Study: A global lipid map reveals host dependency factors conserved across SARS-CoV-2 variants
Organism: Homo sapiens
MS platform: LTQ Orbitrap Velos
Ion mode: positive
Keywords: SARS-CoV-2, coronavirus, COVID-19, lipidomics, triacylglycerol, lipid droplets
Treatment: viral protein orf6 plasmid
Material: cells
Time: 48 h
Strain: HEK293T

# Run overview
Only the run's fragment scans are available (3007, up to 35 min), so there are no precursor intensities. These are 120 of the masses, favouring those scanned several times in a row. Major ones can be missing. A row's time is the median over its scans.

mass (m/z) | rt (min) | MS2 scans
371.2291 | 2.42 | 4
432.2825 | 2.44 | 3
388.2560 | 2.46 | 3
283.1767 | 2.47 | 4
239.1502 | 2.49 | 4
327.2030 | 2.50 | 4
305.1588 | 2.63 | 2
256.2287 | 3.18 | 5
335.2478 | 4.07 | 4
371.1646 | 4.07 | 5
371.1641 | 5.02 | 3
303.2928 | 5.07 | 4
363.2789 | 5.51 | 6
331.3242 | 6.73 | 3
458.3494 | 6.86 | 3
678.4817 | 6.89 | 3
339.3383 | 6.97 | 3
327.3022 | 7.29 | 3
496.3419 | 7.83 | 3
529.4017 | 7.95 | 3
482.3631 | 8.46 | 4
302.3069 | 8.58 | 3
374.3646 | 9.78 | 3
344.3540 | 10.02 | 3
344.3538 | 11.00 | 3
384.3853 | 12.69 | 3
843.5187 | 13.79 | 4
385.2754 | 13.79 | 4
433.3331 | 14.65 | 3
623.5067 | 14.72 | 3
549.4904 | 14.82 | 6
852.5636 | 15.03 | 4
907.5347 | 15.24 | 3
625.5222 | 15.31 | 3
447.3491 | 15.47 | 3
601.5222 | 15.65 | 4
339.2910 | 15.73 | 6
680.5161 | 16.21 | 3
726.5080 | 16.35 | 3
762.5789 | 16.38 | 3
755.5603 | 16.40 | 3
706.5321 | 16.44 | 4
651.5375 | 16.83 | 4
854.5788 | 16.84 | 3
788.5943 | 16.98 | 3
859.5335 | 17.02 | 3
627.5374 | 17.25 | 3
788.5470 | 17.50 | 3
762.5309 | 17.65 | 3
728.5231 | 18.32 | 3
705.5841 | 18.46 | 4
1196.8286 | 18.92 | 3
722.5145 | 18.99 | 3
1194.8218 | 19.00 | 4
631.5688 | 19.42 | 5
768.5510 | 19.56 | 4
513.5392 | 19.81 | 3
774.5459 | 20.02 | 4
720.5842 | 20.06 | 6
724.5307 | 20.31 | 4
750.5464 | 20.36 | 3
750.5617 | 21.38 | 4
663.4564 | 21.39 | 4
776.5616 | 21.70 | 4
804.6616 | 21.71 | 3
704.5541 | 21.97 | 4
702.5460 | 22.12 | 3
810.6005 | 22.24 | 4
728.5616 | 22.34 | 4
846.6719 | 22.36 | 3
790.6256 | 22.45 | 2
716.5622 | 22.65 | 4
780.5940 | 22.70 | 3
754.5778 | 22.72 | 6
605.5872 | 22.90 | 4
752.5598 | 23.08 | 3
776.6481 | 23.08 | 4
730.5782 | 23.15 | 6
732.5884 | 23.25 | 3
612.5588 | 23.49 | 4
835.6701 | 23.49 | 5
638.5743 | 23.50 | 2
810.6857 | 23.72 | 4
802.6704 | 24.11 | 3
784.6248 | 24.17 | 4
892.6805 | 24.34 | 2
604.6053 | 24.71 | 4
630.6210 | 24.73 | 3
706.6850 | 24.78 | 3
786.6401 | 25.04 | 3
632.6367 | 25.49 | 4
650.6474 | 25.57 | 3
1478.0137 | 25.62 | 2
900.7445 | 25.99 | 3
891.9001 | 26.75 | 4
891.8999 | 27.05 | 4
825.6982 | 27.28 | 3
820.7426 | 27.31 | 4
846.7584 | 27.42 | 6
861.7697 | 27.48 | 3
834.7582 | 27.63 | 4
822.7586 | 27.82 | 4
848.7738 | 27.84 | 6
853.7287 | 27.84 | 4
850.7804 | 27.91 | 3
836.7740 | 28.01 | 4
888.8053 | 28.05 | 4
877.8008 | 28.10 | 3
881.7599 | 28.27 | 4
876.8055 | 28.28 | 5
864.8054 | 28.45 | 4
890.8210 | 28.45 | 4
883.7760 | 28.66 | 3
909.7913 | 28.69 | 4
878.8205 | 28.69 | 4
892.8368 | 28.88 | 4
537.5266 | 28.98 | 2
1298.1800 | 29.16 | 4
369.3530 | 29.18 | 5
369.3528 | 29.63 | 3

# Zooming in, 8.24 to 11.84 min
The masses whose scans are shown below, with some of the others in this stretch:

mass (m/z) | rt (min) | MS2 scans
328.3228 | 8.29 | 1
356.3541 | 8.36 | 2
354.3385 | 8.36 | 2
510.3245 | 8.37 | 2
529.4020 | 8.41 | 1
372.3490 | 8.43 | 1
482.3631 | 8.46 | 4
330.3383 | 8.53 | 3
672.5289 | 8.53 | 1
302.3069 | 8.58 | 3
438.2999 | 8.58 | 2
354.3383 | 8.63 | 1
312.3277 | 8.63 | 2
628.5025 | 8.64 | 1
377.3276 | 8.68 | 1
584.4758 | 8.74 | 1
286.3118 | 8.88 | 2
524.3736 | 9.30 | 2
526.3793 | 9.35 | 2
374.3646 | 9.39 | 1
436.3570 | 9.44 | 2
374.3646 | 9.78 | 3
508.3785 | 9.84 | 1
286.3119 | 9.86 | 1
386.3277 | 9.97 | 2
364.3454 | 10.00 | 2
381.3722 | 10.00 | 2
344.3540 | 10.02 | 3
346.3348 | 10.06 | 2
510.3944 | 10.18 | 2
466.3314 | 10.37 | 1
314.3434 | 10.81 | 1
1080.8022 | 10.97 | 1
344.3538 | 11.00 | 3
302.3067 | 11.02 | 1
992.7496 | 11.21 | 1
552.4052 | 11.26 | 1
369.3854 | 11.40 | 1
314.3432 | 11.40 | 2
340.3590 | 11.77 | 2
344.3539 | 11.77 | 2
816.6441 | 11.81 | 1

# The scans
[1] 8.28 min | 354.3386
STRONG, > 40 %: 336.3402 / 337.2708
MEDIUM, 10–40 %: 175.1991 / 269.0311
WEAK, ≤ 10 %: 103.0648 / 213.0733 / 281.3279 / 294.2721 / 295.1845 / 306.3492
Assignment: Ion formula probably C22H44NO2+. This scan alone may not settle the call. Some main peaks are unassigned, so the spectrum may be mixed.

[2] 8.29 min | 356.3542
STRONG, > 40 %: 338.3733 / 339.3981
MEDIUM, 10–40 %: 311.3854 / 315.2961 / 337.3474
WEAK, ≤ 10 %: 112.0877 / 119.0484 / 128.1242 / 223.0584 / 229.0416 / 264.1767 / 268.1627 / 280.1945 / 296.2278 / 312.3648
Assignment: Ion formula probably C22H46NO2+. Some main peaks are unassigned, so the spectrum may be mixed.

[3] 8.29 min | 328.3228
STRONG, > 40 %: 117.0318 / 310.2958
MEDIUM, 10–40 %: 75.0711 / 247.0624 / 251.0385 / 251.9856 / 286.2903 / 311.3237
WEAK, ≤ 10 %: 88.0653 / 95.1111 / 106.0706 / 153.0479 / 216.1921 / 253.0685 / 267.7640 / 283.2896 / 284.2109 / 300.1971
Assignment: The ion is C20H42NO2+. This scan alone may not settle the call. Some main peaks are unassigned, so the spectrum may be mixed.

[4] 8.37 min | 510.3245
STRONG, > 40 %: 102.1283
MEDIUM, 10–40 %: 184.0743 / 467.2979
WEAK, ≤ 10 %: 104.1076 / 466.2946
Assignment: Fragments with one fitting formula: 104.1076 C5H14NO+, 102.1283 C6H16N+. Candidate ion formulas, none certain: C31H44NO5+, score 0.15. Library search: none.

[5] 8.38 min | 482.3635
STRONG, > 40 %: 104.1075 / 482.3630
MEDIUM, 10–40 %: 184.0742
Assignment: Likely the lipid LPC O-16:0 (C24H52NO6P, [M+H]+).
Fragment ions:
  m/z 482.3630 C24H53NO6P+ (precursor)
  m/z 184.0742 C5H15NO4P+
  m/z 104.1075 C5H14NO+

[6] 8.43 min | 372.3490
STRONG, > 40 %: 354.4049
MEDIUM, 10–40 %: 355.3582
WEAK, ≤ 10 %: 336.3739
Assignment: Ion formula probably C22H46NO3+. This scan alone may not settle the call. Some main peaks are unassigned, so the spectrum may be mixed.

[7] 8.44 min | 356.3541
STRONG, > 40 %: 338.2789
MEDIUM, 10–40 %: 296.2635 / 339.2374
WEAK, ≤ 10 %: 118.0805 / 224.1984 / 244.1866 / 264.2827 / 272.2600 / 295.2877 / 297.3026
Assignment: Ion formula probably C22H46NO2+. Some main peaks are unassigned, so the spectrum may be mixed.

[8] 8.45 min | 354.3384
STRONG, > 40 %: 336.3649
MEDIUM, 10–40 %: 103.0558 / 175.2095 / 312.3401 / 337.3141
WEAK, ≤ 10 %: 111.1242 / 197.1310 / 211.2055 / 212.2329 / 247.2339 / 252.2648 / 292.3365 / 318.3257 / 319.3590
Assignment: Ion formula probably C22H44NO2+. Some main peaks are unassigned, so the spectrum may be mixed.

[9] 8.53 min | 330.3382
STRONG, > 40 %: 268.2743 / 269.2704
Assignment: Ion formula probably C20H44NO2+.

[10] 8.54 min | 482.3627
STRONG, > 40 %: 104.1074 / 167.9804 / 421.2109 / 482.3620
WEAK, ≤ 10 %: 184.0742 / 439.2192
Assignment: The ion is C24H53NO6P+. This scan alone may not settle the call.

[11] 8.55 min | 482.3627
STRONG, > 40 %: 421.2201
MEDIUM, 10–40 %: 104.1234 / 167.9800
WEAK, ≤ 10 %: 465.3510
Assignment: The ion is C24H53NO6P+. This scan alone may not settle the call. Some main peaks are unassigned, so the spectrum may be mixed.

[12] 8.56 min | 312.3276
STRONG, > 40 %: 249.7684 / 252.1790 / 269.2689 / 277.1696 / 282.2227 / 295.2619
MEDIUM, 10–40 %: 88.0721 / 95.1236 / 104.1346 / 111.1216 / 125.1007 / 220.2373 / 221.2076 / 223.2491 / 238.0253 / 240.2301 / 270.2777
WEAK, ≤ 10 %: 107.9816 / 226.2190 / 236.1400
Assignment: Ion formula probably C20H42NO+. This scan alone may not settle the call. Some main peaks are unassigned, so the spectrum may be mixed.

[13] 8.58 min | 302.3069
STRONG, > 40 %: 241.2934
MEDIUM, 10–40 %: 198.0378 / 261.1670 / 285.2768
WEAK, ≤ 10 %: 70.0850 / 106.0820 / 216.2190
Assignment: Ion formula probably C18H40NO2+. Some main peaks are unassigned, so the spectrum may be mixed.

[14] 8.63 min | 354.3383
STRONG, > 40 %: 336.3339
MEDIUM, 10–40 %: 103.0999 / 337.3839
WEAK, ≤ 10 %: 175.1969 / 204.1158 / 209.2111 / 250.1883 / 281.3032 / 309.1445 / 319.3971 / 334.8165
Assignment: Ion formula probably C22H44NO2+. Some main peaks are unassigned, so the spectrum may be mixed.

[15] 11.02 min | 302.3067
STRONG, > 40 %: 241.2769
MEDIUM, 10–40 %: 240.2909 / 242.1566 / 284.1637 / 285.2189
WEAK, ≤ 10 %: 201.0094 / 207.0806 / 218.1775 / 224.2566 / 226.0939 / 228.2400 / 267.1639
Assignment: The ion is C18H40NO2+.

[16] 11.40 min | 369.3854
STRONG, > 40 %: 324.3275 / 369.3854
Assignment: C23H49N2O+; most likely C23H48N2O as [M+H]+. No structure assigned.
Candidates for C23H48N2O [M+H]+, with the chance of each:
  Stearamidopropyl dimethylamine, CCCCCCCCCCCCCCCCCC(=O)NCCCN(C)C 49%
  N-[3-(dimethylamino)propyl]-16-methylheptadecanamide, CC(C)CCCCCCCCCCCCCCC(=O)NCCCN(C)C 22%
  N-[1-(dimethylamino)propan-2-yl]octadecanamide, CCCCCCCCCCCCCCCCCC(=O)NC(C)CN(C)C 7%
  not listed 22%
Fragment ions:
  m/z 369.3854 C23H49N2O+ (precursor)
  m/z 324.3275 C21H42NO+ (loss of C2H7N)

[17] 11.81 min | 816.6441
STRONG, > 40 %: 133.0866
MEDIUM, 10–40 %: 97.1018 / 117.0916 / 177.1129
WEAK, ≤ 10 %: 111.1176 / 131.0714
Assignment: C42H90NO13+; most likely C42H86O13 as [M+NH4]+. No structure assigned. Class: Organooxygen compounds.
Candidates for C42H86O13 [M+NH4]+, with the chance of each:
  CCCCCCCCCCCCCCCCCCOCCOCCOCCOCCOCCOCCOCCOCCOCCOCCOCCOCCO 49%
  not listed 51%
Fragment ions:
  m/z 177.1129 C8H17O4+
  m/z 133.0866 C6H13O3+
  m/z 131.0714 C6H11O3+
  m/z 117.0916 C6H13O2+
  m/z 111.1176 C8H15+
  m/z 97.1018 C7H13+

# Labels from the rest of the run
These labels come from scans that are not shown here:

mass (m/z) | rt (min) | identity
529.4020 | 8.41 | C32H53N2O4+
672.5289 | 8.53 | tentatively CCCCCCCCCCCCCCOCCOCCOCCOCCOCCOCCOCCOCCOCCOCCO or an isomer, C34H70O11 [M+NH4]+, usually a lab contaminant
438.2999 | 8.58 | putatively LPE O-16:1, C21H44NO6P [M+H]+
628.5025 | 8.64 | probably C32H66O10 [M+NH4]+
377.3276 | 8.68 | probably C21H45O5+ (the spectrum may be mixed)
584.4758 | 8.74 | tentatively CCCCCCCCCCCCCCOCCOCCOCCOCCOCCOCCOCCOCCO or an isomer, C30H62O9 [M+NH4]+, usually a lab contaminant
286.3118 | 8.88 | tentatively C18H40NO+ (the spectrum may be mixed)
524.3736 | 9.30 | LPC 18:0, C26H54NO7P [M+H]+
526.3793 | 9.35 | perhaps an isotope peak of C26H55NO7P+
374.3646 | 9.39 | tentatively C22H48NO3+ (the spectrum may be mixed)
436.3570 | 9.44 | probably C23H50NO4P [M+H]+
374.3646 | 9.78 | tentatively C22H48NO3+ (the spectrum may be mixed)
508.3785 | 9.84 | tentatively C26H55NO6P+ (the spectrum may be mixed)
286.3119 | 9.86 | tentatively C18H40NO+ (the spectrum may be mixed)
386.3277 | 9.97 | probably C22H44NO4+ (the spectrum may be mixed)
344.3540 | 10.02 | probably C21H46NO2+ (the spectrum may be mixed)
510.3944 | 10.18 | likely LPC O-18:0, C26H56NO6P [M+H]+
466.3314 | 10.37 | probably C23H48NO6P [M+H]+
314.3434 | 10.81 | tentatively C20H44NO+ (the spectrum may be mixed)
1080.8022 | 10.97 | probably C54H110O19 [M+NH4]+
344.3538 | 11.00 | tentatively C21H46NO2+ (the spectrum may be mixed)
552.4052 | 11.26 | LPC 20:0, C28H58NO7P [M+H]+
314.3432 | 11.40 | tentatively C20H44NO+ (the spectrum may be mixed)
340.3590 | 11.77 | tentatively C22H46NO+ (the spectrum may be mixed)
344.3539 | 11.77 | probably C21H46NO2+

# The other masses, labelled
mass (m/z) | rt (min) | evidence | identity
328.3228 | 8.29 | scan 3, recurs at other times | probably C20H42NO2+ (the spectrum may be mixed) (perhaps background, or a peak's tail)
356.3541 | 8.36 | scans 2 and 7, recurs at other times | tentatively C22H46NO2+ (the spectrum may be mixed) (perhaps background, or a peak's tail)
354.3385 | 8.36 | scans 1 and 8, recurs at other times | tentatively C22H44NO2+ (the spectrum may be mixed) (perhaps background, or a peak's tail)
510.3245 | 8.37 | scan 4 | unknown
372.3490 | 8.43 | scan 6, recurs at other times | tentatively C22H46NO3+ (the spectrum may be mixed) (perhaps background, or a peak's tail)
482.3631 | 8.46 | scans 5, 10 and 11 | likely LPC O-16:0, C24H52NO6P [M+H]+
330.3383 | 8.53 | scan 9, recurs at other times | tentatively C20H44NO2+ (perhaps background, or a peak's tail)
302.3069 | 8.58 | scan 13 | tentatively C18H40NO2+ (the spectrum may be mixed)
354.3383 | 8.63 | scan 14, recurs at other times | tentatively C22H44NO2+ (the spectrum may be mixed) (perhaps background, or a peak's tail)
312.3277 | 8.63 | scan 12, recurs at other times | tentatively C20H42NO+ (the spectrum may be mixed) (perhaps background, or a peak's tail)
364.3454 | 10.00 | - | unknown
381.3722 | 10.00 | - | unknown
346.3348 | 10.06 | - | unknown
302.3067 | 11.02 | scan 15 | C18H40NO2+
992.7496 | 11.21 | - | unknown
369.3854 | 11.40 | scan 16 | probably C23H48N2O [M+H]+
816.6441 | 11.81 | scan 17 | probably C42H86O13 [M+NH4]+